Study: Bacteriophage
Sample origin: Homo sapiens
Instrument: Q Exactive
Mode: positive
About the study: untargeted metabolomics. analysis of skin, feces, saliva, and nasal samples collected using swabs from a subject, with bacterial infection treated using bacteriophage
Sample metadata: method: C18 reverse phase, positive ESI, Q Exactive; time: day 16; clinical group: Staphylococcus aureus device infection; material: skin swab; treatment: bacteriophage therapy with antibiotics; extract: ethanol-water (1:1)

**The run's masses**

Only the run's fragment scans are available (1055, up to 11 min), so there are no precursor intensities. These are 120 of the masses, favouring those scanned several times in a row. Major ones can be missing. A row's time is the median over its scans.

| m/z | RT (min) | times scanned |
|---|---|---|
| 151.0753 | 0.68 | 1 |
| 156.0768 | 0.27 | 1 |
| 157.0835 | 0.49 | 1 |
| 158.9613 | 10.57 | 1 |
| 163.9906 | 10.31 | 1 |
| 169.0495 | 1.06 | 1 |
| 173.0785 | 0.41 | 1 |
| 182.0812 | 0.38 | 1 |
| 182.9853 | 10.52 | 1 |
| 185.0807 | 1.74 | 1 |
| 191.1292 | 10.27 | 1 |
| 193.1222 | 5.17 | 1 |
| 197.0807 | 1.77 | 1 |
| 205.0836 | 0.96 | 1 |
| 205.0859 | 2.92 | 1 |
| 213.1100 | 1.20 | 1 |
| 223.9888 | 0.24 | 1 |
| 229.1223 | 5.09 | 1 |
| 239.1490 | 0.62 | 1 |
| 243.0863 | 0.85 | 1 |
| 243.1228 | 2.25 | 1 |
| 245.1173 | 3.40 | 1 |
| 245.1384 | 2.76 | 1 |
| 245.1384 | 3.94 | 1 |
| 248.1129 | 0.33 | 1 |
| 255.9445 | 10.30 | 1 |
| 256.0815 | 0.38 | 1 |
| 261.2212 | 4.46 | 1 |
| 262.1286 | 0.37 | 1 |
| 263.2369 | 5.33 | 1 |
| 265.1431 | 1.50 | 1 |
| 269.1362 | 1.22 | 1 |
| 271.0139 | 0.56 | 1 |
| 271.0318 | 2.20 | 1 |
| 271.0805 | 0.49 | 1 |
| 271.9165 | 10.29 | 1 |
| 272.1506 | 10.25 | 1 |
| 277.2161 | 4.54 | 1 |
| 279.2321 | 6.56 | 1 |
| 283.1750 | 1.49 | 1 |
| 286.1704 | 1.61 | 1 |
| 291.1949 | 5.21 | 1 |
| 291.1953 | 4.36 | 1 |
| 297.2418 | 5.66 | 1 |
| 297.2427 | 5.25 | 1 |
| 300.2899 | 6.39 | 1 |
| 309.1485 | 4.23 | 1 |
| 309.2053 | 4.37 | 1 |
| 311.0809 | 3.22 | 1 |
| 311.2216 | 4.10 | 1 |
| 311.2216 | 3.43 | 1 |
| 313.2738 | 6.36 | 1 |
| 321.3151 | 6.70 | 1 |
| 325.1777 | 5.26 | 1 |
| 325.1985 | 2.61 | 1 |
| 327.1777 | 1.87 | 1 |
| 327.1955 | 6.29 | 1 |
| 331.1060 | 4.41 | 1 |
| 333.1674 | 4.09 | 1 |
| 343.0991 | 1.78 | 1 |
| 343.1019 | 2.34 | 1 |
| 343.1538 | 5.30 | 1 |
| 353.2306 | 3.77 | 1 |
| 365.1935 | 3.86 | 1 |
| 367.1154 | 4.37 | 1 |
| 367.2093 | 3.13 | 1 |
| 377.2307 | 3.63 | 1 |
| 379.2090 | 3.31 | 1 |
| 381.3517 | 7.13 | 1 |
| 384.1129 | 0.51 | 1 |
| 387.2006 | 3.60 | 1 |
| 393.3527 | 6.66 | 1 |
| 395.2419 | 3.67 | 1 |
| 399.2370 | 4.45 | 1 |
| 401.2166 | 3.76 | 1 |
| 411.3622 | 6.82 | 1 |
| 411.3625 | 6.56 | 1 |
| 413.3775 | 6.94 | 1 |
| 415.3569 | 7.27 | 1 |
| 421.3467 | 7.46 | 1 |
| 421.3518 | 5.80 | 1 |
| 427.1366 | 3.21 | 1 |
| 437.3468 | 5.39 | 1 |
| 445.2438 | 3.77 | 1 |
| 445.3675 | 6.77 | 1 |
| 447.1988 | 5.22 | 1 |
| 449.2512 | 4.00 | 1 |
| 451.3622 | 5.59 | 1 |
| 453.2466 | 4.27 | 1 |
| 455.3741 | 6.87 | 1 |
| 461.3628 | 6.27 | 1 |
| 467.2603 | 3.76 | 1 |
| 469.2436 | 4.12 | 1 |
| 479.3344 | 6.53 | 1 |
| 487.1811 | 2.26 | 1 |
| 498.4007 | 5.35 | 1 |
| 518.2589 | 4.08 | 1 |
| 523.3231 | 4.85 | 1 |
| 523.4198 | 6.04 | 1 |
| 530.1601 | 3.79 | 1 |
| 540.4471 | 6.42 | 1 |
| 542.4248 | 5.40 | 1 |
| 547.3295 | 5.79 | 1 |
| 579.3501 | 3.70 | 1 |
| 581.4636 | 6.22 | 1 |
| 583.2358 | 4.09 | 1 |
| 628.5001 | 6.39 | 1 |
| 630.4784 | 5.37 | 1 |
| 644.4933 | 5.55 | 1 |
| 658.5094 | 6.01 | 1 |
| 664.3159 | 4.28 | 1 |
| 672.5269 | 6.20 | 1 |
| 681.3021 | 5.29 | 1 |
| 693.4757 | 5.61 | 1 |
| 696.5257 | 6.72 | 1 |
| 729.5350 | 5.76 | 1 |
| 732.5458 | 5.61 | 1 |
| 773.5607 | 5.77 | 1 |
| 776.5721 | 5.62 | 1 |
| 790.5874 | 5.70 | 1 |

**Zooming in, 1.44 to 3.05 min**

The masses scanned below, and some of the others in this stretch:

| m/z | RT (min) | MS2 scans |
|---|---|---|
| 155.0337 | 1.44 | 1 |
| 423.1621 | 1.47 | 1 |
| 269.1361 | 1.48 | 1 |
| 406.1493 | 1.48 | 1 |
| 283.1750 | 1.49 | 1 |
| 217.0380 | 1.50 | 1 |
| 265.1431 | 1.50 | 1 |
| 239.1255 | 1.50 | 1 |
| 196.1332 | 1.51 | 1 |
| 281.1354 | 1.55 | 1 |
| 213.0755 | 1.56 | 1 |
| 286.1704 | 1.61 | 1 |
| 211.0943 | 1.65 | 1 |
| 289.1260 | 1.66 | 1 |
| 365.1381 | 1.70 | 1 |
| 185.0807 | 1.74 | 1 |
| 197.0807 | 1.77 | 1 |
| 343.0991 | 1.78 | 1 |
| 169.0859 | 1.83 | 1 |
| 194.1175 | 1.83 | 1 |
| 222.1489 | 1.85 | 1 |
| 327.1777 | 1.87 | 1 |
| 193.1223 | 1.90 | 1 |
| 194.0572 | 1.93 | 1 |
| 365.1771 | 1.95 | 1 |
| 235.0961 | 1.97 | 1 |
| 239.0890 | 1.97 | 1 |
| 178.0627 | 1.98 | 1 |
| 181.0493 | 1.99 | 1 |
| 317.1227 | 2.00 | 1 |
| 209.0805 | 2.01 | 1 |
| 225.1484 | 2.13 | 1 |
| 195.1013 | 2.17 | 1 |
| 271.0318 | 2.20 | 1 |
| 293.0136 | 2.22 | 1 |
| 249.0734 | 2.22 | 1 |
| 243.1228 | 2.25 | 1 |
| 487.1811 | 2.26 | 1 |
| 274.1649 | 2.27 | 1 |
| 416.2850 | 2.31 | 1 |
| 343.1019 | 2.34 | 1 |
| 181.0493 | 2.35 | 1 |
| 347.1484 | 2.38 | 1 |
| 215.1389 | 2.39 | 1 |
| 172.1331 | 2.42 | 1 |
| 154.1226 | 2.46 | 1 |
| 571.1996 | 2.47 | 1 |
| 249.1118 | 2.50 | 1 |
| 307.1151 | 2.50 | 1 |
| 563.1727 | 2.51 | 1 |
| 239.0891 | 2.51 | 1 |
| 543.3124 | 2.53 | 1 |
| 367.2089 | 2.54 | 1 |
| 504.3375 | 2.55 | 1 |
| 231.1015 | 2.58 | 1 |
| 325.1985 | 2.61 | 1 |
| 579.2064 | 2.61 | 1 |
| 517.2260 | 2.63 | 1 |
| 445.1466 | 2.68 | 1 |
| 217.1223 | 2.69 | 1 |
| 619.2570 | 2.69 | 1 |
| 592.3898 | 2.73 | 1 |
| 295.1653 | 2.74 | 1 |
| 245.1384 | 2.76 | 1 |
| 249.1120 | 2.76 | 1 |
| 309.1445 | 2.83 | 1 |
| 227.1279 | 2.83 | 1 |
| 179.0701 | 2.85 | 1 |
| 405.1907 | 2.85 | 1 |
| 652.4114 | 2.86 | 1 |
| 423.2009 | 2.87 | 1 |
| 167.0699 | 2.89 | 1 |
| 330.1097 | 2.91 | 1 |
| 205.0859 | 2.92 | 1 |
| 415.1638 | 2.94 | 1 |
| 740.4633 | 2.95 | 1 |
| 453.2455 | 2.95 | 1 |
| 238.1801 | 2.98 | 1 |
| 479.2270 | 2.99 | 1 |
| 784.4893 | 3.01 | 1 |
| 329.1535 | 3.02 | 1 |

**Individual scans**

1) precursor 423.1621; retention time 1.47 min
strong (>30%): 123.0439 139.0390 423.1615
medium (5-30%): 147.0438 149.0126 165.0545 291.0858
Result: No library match. Formula: undetermined. Low-mass fragments fit 139.0390 C7H7O3+, 123.0439 C7H7O2+.

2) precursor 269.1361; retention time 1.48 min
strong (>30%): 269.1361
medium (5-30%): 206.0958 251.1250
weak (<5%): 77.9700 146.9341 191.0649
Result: Best ion formula, uncertain: C12H22NaO5+. This scan alone may not settle the call.

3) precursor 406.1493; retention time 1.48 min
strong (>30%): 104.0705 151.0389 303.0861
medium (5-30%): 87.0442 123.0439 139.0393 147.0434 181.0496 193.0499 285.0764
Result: The ion is C20H24NO8+.
Annotated peaks: 303.0861 C16H15O6+; 285.0764 C16H13O5+; 193.0499 C10H9O4+; 181.0496 C9H9O4+; 151.0389 C8H7O3+; 147.0434 C9H7O2+; 139.0393 C7H7O3+; 123.0439 C7H7O2+; 104.0705 C4H10NO2+; 87.0442 C4H7O2+

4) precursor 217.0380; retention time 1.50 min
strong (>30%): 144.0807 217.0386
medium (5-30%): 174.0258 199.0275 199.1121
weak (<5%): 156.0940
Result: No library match. Formula: undetermined. Losses from the precursor: H2O to 199.0275.

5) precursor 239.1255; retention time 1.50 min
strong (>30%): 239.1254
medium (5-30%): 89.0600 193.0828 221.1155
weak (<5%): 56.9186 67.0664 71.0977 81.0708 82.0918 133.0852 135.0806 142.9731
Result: Best ion formula, uncertain: C11H20NaO4+.
Annotated peaks: 239.1254 precursor; 221.1155 C11H18NaO3+ (loss of H2O); 193.0828 C9H14NaO3+ (loss of C2H6O); 135.0806 C9H11O+; 133.0852 C6H13O3+; 89.0600 C4H9O2+; 81.0708 C6H9+

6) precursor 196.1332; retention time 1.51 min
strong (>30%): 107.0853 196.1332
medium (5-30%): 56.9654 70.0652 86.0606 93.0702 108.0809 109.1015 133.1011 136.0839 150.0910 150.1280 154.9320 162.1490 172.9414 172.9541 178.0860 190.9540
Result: The ion is C11H18NO2+.
Annotated peaks: 196.1332 precursor; 150.1280 C10H16N+ (loss of CH2O2); 150.0910 C9H12NO+ (loss of C2H6O); 133.1011 C10H13+ (loss of CH5NO2); 109.1015 C8H13+ (loss of C3H5NO2); 108.0809 C7H10N+ (loss of C4H8O2); 107.0853 C8H11+ (loss of C3H7NO2); 93.0702 C7H9+; 86.0606 C4H8NO+; 70.0652 C4H8N+

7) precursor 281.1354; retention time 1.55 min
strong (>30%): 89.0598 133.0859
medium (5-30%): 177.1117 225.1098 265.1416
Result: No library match. Formula: undetermined. Low-mass fragments fit 133.0859 C6H13O3+, 89.0598 C4H9O2+.

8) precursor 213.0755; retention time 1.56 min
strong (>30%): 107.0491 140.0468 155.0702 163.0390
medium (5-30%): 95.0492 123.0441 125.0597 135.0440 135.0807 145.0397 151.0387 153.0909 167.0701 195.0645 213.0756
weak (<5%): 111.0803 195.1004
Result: [M+H]+ of C10H12O5, probably Danielone, COc1cc(C(=O)CO)cc(OC)c1O. Likely class: Organooxygen compounds.
Annotated peaks: 213.0756 precursor; 195.0645 C10H11O4+ (loss of H2O); 167.0701 C9H11O3+ (loss of CH2O2); 163.0390 C9H7O3+; 155.0702 C8H11O3+ (loss of C2H2O2); 151.0387 C8H7O3+ (loss of C2H6O2); 140.0468 C7H8O3+•; 135.0807 C9H11O+ (loss of CH2O4); 135.0440 C8H7O2+ methylenedioxybenzyl or methoxybenzoyl; 125.0597 C7H9O2+ (loss of C3H4O3); 123.0441 C7H7O2+ (loss of C3H6O3); 111.0803 C7H11O+; 107.0491 C7H7O+; 95.0492 C6H7O+
Ranked candidates for C10H12O5 [M+H]+: Danielone, COc1cc(C(=O)CO)cc(OC)c1O (75%); none of these (25%)

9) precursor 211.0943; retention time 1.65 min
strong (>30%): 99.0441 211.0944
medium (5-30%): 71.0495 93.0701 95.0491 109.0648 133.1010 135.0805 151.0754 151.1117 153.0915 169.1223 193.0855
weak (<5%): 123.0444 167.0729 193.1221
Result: Best ion formula, uncertain: C9H16NaO4+.
Annotated peaks: 211.0944 precursor; 153.0915 C9H13O2+; 151.0754 C9H11O2+; 135.0805 C9H11O+; 123.0444 C7H7O2+; 109.0648 C7H9O+; 99.0441 C5H7O2+; 95.0491 C6H7O+; 93.0701 C7H9+; 71.0495 C4H7O+

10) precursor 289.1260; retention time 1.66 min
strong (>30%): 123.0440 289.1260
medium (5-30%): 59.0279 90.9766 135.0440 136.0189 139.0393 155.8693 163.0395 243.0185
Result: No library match. Formula candidates: C11H22NaO7+ 0.15. Low-mass fragments fit 123.0440 C7H7O2+.

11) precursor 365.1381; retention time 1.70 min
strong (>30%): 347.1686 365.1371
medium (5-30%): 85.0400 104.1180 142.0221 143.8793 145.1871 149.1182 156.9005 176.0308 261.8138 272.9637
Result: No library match. Formula: undetermined. Low-mass fragments fit 104.1180 C4H14N3+, 85.0400 C3H5N2O+.

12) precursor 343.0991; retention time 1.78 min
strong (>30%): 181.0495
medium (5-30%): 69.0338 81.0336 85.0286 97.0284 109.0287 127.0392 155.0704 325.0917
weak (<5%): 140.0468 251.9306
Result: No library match. Formula candidates: C19H19O4S+ 0.61; C13H20NaO9+ 0.28. Under C19H19O4S+: peaks explained: 181.0495 C9H9O4+, 155.0704 C8H11O3+, 127.0392 C6H7O3+, 109.0287 C6H5O2+, 97.0284 C5H5O2+, 85.0286 C4H5O2+, 81.0336 C5H5O+, 69.0338 C4H5O+.

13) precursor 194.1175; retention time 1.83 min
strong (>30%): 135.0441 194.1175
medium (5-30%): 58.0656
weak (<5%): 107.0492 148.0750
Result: Likely formula C11H16NO2 ([M]+, ion C11H16NO2+).
Annotated peaks: 194.1175 precursor; 148.0750 C9H10NO+ (loss of C2H6O); 135.0441 C8H7O2+ (loss of C3H9N); 107.0492 C7H7O+ (loss of C4H9NO); 58.0656 C3H8N+
Ranked candidates for C11H16NO2 [M]+: (4-carboxyphenyl)methyl-trimethylazanium, C[N+](C)(C)Cc1ccc(C(=O)O)cc1 (51%); (3-carboxyphenyl)methyl-trimethylazanium, C[N+](C)(C)Cc1cccc(C(=O)O)c1 (6%); none of these (43%)

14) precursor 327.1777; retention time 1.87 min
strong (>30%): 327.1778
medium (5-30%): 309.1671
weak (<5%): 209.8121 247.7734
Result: Best ion formula, uncertain: C15H28NaO6+.
Annotated peaks: 327.1778 precursor; 309.1671 C15H26NaO5+ (loss of H2O)

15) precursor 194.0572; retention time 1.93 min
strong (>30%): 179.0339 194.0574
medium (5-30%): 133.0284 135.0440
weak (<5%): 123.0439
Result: Reads as calcium adduct ion (CaC4H14N2O4+).

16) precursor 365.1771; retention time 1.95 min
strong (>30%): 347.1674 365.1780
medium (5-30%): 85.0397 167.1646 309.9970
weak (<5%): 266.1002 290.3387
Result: Best ion formula, uncertain: C21H22FN4O+.
Annotated peaks: 365.1780 precursor; 347.1674 C21H20FN4+ (loss of H2O); 85.0397 C3H5N2O+
Ranked candidates for C21H21FN4O [M+H]+: Cc1ccc(C2C=C(c3ccc(F)cc3)Nc3nc(CCCO)nn32)cc1 (20%); none of these (80%)

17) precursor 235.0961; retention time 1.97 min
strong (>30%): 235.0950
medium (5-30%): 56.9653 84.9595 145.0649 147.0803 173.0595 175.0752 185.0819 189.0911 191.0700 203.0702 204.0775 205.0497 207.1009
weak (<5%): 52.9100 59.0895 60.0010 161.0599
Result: The ion is C13H15O4+.
Annotated peaks: 235.0950 precursor; 207.1009 C12H15O3+ (loss of CO); 205.0497 C11H9O4+ (loss of C2H6); 204.0775 C12H12O3+•; 203.0702 C12H11O3+ (loss of CH4O); 191.0700 C11H11O3+ (loss of C2H4O); 189.0911 C12H13O2+ (loss of CH2O2); 175.0752 C11H11O2+ (loss of C2H4O2); 173.0595 C11H9O2+ (loss of C2H6O2); 161.0599 C10H9O2+ (loss of C3H6O2); 147.0803 C10H11O+ (loss of C3H4O3); 145.0649 C10H9O+ (loss of C3H6O3)

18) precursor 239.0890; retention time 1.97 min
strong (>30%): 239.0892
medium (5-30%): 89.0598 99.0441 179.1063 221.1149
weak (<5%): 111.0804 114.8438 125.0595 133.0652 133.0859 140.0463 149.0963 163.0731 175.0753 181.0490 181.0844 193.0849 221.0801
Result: Likely formula C10H16O5 ([M+Na]+, ion C10H16NaO5+). This scan alone may not settle the call.
Annotated peaks: 239.0892 precursor; 181.0844 C8H14NaO3+ (loss of C2H2O2); 163.0731 C8H12NaO2+ (loss of C2H4O3); 140.0463 C7H8O3+•; 133.0859 C6H13O3+; 133.0652 C9H9O+; 125.0595 C7H9O2+; 111.0804 C7H11O+; 99.0441 C5H7O2+; 89.0598 C4H9O2+

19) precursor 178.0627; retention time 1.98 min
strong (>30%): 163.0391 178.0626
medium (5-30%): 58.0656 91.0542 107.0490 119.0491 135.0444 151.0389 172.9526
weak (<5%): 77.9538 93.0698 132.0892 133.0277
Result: Reads as calcium adduct ion (CaC4H14N2O3+).

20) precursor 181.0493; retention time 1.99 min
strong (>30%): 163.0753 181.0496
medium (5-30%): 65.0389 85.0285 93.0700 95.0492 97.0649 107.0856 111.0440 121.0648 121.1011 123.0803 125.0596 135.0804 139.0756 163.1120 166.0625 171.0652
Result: The ion is C9H9O4+.

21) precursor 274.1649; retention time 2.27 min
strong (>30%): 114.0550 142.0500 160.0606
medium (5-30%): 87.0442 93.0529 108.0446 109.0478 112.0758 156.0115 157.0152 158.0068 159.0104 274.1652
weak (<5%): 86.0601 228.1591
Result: Likely formula C13H23NO5 ([M+H]+, ion C13H24NO5+). Likely class: Carboxylic acids and derivatives.
Annotated peaks: 274.1652 precursor; 228.1591 C12H22NO3+ (loss of CH2O2); 160.0606 C6H10NO4+; 142.0500 C6H8NO3+; 114.0550 C5H8NO2+; 112.0758 C6H10NO+; 108.0446 C6H6NO+; 87.0442 C4H7O2+; 86.0601 C4H8NO+
Ranked candidates for C13H23NO5 [M+H]+: CCCCCC(=O)CC(NCCCC(=O)O)C(=O)O (in silico) (21%); none of these (79%)

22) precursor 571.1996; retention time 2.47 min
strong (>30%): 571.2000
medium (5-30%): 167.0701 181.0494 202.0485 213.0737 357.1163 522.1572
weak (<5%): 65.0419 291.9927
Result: Likely formula C24H36O14 ([M+Na]+, ion C24H36NaO14+). This scan alone may not settle the call.
Annotated peaks: 571.2000 precursor; 357.1163 C14H22NaO9+; 213.0737 C8H14NaO5+; 181.0494 C9H9O4+; 167.0701 C9H11O3+

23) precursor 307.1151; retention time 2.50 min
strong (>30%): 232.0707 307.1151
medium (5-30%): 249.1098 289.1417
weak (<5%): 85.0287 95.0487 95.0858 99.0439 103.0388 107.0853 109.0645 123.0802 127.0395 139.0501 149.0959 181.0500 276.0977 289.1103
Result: Tentatively COc1cc(C=CCO)cc(OC)c1OC(CO)CO (C14H20O6, [M+Na]+).
Annotated peaks: 307.1151 precursor; 249.1098 C12H18NaO4+ (loss of C2H2O2); 232.0707 C11H13NaO4+•; 181.0500 C9H9O4+; 149.0959 C10H13O+; 127.0395 C6H7O3+; 123.0802 C8H11O+; 109.0645 C7H9O+; 107.0853 C8H11+; 103.0388 C4H7O3+; 99.0439 C5H7O2+; 95.0858 C7H11+; 95.0487 C6H7O+; 85.0287 C4H5O2+
Ranked candidates for C14H20O6 [M+Na]+: COc1cc(C=CCO)cc(OC)c1OC(CO)CO (57%); none of these (43%)

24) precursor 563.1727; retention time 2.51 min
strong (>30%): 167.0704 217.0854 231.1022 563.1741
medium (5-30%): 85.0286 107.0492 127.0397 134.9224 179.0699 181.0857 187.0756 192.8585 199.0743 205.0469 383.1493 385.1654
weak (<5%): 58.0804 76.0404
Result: Best ion formula, uncertain: C25H32NaO13+.
Annotated peaks: 563.1741 precursor; 385.1654 C22H25O6+; 383.1493 C22H23O6+; 231.1022 C14H15O3+; 217.0854 C13H13O3+; 205.0469 C9H10NaO4+; 187.0756 C12H11O2+; 181.0857 C10H13O3+; 179.0699 C10H11O3+; 167.0704 C9H11O3+; 127.0397 C6H7O3+; 107.0492 C7H7O+; 85.0286 C4H5O2+

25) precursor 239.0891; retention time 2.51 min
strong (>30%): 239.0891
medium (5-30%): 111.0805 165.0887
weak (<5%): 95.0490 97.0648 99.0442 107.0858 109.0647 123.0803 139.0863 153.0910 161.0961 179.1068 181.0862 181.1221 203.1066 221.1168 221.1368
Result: Likely formula C10H16O5 ([M+Na]+, ion C10H16NaO5+).
Annotated peaks: 239.0891 precursor; 181.0862 C10H13O3+; 165.0887 C8H14NaO2+ (loss of C2H2O3); 153.0910 C9H13O2+ (loss of CH3NaO3); 123.0803 C8H11O+; 111.0805 C7H11O+; 109.0647 C7H9O+; 107.0858 C8H11+; 99.0442 C5H7O2+; 97.0648 C6H9O+; 95.0490 C6H7O+

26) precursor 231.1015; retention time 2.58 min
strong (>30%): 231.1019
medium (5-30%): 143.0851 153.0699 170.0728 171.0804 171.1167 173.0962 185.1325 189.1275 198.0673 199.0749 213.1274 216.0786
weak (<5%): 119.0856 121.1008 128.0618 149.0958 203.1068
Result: The ion is C14H15O3+.
Annotated peaks: 231.1019 precursor; 216.0786 C13H12O3+•; 203.1068 C13H15O2+ (loss of CO); 199.0749 C13H11O2+ (loss of CH4O); 198.0673 C13H10O2+•; 173.0962 C12H13O+ (loss of C2H2O2); 171.0804 C12H11O+ (loss of C2H4O2); 170.0728 C12H10O+•; 153.0699 C12H9+ (loss of C2H6O3); 149.0958 C10H13O+ (loss of C4H2O2); 143.0851 C11H11+ (loss of C3H4O3); 128.0618 C10H8+•; 119.0856 C9H11+

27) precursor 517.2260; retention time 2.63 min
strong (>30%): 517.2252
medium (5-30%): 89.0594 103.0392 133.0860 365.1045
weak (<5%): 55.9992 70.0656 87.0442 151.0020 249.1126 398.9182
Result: Likely formula C22H38O12 ([M+Na]+, ion C22H38NaO12+).
Annotated peaks: 517.2252 precursor; 365.1045 C12H22NaO11+; 249.1126 C14H17O4+; 133.0860 C6H13O3+; 103.0392 C4H7O3+; 89.0594 C4H9O2+; 87.0442 C4H7O2+

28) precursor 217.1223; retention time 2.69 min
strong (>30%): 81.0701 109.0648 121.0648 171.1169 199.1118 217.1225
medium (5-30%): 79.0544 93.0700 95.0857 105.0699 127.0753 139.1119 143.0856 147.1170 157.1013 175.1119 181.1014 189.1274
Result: The ion is C14H17O2+.
Annotated peaks: 217.1225 precursor; 199.1118 C14H15O+ (loss of H2O); 189.1274 C13H17O+ (loss of CO); 181.1014 C14H13+ (loss of 2 H2O); 175.1119 C12H15O+ (loss of C2H2O); 171.1169 C13H15+ (loss of CH2O2); 157.1013 C12H13+ (loss of C2H4O2); 147.1170 C11H15+ (loss of C3H2O2); 143.0856 C11H11+ (loss of C3H6O2); 127.0753 C7H11O2+ (loss of C7H6); 121.0648 C8H9O+ (loss of C6H8O); 109.0648 C7H9O+; 105.0699 C8H9+; 95.0857 C7H11+; 93.0700 C7H9+; 81.0701 C6H9+; 79.0544 C6H7+

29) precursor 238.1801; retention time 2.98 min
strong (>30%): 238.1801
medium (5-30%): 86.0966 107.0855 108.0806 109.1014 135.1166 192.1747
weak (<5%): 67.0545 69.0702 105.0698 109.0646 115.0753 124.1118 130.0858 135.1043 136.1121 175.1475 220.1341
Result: Likely formula C14H23NO2 ([M+H]+, ion C14H24NO2+).
Annotated peaks: 238.1801 precursor; 192.1747 C13H22N+ (loss of CH2O2); 175.1475 C13H19+ (loss of CH5NO2); 136.1121 C9H14N+; 135.1166 C10H15+; 135.1043 C9H13N+•; 130.0858 C6H12NO2+; 124.1118 C8H14N+; 115.0753 C6H11O2+; 109.1014 C8H13+; 109.0646 C7H9O+; 108.0806 C7H10N+; 107.0855 C8H11+; 105.0698 C8H9+; 86.0966 C5H12N+; 69.0702 C5H9+; 67.0545 C5H7+

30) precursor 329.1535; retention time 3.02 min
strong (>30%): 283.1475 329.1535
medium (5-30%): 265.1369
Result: Best ion formula, uncertain: C15H25N2O4S+. This scan alone may not settle the call.
Annotated peaks: 329.1535 precursor; 283.1475 C14H23N2O2S+ (loss of CH2O2); 265.1369 C14H21N2OS+ (loss of CH2O2 + H2O)

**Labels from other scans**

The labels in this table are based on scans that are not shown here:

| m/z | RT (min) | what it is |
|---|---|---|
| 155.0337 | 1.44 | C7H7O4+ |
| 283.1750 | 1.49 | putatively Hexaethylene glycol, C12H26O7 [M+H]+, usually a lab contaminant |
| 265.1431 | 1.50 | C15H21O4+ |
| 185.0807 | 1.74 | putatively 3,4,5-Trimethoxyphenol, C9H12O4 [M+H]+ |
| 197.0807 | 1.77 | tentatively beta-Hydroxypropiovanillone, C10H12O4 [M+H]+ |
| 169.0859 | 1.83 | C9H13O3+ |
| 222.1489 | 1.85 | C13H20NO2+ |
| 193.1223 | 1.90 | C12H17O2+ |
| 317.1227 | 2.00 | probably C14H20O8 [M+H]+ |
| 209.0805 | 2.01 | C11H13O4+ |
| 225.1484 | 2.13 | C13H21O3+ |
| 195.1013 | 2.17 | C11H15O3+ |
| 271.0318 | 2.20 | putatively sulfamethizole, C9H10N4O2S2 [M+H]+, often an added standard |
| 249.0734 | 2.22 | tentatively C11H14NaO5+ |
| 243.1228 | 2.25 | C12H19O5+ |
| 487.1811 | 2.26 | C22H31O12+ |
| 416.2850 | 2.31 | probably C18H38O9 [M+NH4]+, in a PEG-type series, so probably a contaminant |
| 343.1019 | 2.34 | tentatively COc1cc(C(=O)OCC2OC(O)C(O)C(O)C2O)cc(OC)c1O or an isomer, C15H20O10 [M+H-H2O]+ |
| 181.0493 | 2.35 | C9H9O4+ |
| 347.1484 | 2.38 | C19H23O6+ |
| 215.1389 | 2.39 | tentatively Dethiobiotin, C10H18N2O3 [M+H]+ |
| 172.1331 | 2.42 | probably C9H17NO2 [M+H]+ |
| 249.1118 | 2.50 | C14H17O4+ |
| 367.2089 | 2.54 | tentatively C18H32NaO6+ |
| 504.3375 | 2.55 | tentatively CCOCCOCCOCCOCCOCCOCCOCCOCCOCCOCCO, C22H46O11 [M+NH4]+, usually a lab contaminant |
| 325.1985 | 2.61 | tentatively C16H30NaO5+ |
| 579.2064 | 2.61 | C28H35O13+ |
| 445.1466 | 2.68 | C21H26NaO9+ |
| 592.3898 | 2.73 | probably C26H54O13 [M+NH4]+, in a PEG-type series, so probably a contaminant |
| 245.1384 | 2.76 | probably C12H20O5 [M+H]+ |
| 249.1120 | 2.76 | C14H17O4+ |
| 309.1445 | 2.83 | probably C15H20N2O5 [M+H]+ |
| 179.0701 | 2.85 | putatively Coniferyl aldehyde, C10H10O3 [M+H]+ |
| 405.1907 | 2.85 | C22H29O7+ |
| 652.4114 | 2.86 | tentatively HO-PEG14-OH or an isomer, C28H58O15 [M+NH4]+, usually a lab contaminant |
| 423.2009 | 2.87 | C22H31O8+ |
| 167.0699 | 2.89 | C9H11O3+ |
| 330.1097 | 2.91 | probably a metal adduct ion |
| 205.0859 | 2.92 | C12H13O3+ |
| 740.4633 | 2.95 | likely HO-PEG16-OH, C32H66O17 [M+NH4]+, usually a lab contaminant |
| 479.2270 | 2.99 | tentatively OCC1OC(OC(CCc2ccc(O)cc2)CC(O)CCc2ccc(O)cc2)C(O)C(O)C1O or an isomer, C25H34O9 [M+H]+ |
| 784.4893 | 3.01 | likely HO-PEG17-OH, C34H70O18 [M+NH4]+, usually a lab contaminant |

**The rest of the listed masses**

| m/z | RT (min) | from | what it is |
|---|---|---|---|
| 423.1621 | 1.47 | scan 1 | no label |
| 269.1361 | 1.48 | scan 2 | tentatively C12H22NaO5+ |
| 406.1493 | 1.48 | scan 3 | C20H24NO8+ |
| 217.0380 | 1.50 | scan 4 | no label |
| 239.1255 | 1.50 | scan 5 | tentatively C11H20NaO4+ |
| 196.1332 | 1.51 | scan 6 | C11H18NO2+ |
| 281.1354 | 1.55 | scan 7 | no label |
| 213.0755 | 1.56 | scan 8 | likely Danielone, C10H12O5 [M+H]+ |
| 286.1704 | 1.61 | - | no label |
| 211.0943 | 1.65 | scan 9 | tentatively C9H16NaO4+ |
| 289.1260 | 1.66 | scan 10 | no label |
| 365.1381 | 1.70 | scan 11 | no label |
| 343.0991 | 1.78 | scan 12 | no label |
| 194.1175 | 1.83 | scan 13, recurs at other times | probably C11H16NO2 [M]+ (perhaps background, or a peak's tail) |
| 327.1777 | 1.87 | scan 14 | tentatively C15H28NaO6+ |
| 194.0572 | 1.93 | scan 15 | probably a calcium adduct ion |
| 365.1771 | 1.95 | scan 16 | tentatively C21H22FN4O+ |
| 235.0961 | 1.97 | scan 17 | C13H15O4+ |
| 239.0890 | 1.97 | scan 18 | probably C10H16O5 [M+Na]+ |
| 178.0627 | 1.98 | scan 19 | probably a calcium adduct ion |
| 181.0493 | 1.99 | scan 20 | probably C9H9O4+ |
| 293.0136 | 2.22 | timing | probably [M+Na]+ of the molecule that gives 271.0318 (putatively sulfamethizole), often an added standard |
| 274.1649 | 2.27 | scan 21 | probably C13H23NO5 [M+H]+ |
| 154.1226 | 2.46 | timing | probably [M+H-H2O]+ of the molecule that gives 172.1331 (C9H17NO2) |
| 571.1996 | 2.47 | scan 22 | probably C24H36O14 [M+Na]+ |
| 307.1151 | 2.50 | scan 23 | tentatively COc1cc(C=CCO)cc(OC)c1OC(CO)CO, C14H20O6 [M+Na]+ |
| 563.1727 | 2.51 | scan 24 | tentatively C25H32NaO13+ |
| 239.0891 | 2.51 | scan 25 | probably C10H16O5 [M+Na]+ |
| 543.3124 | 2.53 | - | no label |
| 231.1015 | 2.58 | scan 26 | C14H15O3+ |
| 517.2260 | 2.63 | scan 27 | probably C22H38O12 [M+Na]+ |
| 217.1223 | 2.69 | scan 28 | C14H17O2+ |
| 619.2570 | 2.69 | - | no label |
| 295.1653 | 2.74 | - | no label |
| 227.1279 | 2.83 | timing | probably [M+H-H2O]+ of the molecule that gives 245.1384 (C12H20O5) |
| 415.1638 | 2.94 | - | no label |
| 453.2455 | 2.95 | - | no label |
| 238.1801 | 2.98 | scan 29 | probably C14H23NO2 [M+H]+ |
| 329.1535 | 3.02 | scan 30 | tentatively C15H25N2O4S+ |

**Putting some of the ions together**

- At 2.20 min, 2 masses probably come from one molecule, putatively sulfamethizole (C9H10N4O2S2), often an added standard: 271.0318 [M+H]+ and 293.0136 [M+Na]+.
- At 2.42 min, 2 masses probably come from one molecule, C9H17NO2: 172.1331 [M+H]+ and 154.1226 [M+H-H2O]+.
- At 2.76 min, 2 masses probably come from one molecule, C12H20O5: 245.1384 [M+H]+ and 227.1279 [M+H-H2O]+.